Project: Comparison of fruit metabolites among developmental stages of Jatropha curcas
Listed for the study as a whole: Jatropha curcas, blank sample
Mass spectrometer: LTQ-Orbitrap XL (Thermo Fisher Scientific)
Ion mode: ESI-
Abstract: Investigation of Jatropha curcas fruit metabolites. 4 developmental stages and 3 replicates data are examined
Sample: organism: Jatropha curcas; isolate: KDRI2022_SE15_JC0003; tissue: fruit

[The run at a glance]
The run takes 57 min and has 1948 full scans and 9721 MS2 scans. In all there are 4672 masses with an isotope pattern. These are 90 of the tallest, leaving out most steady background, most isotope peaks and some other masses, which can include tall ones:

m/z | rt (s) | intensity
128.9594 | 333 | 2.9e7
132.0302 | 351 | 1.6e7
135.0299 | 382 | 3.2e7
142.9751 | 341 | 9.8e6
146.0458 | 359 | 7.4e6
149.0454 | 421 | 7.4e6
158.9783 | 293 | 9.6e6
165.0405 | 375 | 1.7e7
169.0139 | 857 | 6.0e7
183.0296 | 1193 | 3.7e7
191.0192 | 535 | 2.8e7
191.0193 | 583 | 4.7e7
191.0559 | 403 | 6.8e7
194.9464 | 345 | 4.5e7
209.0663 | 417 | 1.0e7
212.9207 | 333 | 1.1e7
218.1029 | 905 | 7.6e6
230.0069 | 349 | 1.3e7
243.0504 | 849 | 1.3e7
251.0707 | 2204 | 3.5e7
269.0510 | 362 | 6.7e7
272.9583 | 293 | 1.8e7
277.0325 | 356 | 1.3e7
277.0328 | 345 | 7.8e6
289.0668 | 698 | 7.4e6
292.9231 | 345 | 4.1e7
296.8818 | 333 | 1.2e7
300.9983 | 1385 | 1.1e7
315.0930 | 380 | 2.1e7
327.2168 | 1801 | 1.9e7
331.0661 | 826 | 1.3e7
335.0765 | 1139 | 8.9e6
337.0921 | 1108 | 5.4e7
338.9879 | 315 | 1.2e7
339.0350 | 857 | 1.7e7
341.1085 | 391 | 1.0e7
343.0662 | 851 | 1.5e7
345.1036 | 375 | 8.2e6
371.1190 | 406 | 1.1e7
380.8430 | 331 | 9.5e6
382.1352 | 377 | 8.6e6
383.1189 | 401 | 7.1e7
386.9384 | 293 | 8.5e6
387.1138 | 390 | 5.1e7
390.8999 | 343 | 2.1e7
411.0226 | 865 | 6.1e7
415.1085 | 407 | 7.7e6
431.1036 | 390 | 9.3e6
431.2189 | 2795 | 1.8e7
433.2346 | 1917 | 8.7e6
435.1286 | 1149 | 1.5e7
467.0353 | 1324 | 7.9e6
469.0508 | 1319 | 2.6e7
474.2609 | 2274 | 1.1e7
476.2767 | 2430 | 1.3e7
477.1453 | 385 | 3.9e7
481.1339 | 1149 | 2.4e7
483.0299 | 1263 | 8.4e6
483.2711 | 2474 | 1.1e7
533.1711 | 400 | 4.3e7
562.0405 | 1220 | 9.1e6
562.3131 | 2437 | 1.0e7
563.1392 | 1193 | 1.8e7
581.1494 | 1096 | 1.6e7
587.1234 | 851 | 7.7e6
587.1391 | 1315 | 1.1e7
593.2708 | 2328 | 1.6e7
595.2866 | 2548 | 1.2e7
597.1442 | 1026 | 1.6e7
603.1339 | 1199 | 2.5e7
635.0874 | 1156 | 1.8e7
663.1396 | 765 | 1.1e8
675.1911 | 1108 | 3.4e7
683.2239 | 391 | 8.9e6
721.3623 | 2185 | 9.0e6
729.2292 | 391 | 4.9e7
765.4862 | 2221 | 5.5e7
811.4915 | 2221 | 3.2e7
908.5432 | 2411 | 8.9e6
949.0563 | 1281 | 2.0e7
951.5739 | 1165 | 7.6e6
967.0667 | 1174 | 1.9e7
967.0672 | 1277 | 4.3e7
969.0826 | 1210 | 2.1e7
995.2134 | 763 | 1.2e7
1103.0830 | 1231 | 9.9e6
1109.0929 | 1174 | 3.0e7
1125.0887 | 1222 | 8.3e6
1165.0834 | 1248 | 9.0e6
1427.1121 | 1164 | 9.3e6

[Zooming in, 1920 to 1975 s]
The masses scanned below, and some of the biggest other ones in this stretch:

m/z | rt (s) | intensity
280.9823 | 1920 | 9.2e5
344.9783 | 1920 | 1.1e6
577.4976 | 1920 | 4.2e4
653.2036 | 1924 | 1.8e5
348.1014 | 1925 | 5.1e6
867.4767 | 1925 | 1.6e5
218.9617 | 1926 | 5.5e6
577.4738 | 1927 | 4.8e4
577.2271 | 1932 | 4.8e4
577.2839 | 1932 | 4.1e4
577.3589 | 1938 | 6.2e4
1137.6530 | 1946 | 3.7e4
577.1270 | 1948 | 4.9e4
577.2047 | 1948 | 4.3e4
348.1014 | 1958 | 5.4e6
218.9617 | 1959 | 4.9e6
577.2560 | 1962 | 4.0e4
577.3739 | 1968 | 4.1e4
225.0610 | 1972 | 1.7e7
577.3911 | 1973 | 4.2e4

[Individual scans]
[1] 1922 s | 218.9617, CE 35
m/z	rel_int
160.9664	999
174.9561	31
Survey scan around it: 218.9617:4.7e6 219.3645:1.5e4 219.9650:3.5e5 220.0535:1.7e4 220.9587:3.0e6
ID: The ion is C8H5Cl2O3-. This scan alone may not settle the call. Much of the strong signal is not assigned to this ion.

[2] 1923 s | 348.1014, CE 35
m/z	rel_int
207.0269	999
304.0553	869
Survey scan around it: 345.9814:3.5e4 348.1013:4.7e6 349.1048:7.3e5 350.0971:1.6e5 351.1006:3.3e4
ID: Tentatively Ampicillin, CC1(C)SC2C(NC(=O)C(N)c3ccccc3)C(=O)N2C1C(=O)O or a related isomer (C16H19N3O4S, [M-H]-). This scan alone may not settle the call.

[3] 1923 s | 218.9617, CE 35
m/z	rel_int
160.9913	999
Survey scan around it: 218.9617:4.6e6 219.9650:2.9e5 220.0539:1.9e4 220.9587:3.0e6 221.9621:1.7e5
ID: Ion formula probably C8H5Cl2O3-. Much of the strong signal is not assigned to this ion.

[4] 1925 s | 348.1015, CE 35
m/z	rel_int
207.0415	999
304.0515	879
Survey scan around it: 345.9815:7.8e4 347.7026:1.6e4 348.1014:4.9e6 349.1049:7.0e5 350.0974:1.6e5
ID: Tentatively Ampicillin, CC1(C)SC2C(NC(=O)C(N)c3ccccc3)C(=O)N2C1C(=O)O or a related isomer (C16H19N3O4S, [M-H]-). This scan alone may not settle the call.

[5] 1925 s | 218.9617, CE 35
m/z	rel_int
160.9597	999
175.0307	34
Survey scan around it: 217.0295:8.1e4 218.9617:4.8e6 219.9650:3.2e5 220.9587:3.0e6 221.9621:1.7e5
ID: The ion is C8H5Cl2O3-. Much of the strong signal is not assigned to this ion.

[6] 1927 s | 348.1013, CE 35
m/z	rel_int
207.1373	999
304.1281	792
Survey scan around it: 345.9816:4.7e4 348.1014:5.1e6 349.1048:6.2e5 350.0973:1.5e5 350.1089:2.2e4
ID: Ion formula probably C16H18N3O4S-. This scan alone may not settle the call.

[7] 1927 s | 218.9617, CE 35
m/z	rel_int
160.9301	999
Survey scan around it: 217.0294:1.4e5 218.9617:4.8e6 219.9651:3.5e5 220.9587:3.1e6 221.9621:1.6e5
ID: Ion formula probably C8H5Cl2O3-. Much of the strong signal is not assigned to this ion.

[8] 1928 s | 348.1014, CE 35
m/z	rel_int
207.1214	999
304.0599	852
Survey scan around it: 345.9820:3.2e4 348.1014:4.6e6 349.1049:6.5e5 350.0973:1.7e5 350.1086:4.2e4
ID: Ion formula probably C16H18N3O4S-. This scan alone may not settle the call. Much of the strong signal is not assigned to this ion.

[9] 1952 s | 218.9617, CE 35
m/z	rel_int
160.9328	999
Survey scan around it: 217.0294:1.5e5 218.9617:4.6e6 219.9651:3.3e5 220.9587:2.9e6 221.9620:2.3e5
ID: Ion formula probably C8H5Cl2O3-. Much of the strong signal is not assigned to this ion.

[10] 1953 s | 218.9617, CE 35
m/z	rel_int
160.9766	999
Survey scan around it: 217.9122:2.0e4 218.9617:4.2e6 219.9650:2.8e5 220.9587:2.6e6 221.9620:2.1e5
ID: Ion formula probably C8H5Cl2O3-. Much of the strong signal is not assigned to this ion.

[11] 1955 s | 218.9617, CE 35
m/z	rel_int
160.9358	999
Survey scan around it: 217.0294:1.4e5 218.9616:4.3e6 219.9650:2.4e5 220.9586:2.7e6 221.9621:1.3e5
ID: The ion is C8H5Cl2O3-. This scan alone may not settle the call. Much of the strong signal is not assigned to this ion.

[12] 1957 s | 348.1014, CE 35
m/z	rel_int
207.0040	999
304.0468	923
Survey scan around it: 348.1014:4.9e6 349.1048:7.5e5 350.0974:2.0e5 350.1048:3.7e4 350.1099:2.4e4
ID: Ion formula probably C16H18N3O4S-. This scan alone may not settle the call. Much of the strong signal is not assigned to this ion.

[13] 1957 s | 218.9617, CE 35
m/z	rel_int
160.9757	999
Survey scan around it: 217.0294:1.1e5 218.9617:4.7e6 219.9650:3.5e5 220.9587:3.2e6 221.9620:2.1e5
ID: Ion formula probably C8H5Cl2O3-. Much of the strong signal is not assigned to this ion.

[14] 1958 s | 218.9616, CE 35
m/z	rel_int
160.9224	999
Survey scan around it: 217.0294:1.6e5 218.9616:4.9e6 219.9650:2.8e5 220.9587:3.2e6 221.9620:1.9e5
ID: Ion formula probably C8H5Cl2O3-. This scan alone may not settle the call. Much of the strong signal is not assigned to this ion.

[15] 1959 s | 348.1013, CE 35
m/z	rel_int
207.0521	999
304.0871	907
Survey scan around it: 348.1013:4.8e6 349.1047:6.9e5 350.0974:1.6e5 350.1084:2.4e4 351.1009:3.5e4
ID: Tentatively Ampicillin, CC1(C)SC2C(NC(=O)C(N)c3ccccc3)C(=O)N2C1C(=O)O or a related isomer (C16H19N3O4S, [M-H]-). This scan alone may not settle the call.

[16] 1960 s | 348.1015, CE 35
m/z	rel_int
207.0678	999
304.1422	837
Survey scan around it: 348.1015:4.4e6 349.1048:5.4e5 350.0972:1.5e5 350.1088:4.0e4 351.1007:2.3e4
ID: Tentatively Ampicillin, CC1(C)SC2C(NC(=O)C(N)c3ccccc3)C(=O)N2C1C(=O)O or a related isomer (C16H19N3O4S, [M-H]-). This scan alone may not settle the call.

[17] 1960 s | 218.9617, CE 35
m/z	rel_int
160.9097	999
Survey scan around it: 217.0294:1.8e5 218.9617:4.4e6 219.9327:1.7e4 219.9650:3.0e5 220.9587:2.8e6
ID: The ion is C8H5Cl2O3-. This scan alone may not settle the call. Much of the strong signal is not assigned to this ion.

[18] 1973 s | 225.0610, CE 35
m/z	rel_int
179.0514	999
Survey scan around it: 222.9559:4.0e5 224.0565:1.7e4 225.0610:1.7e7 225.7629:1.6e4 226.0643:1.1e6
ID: Ion formula probably C7H13O8-. This scan alone may not settle the call. Much of the strong signal is not assigned to this ion.

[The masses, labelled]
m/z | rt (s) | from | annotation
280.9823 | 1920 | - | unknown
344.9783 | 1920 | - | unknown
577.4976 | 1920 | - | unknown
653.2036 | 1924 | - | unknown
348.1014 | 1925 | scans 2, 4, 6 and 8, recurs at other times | tentatively Ampicillin or an isomer, C16H19N3O4S [M-H]- (perhaps background, or a peak's tail)
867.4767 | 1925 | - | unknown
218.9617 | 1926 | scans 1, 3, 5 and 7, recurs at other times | probably C8H5Cl2O3- (the spectrum may be mixed) (perhaps background, or a peak's tail)
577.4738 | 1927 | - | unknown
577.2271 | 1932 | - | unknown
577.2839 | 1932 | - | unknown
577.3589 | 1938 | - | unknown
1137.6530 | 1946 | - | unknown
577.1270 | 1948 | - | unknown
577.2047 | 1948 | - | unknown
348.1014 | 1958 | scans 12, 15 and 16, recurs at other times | tentatively Ampicillin or an isomer, C16H19N3O4S [M-H]- (perhaps background, or a peak's tail)
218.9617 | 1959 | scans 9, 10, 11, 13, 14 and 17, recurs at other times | tentatively C8H5Cl2O3- (the spectrum may be mixed) (perhaps background, or a peak's tail)
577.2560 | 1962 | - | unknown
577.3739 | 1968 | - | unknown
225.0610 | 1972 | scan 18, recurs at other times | tentatively C7H13O8- (the spectrum may be mixed) (perhaps background, or a peak's tail)
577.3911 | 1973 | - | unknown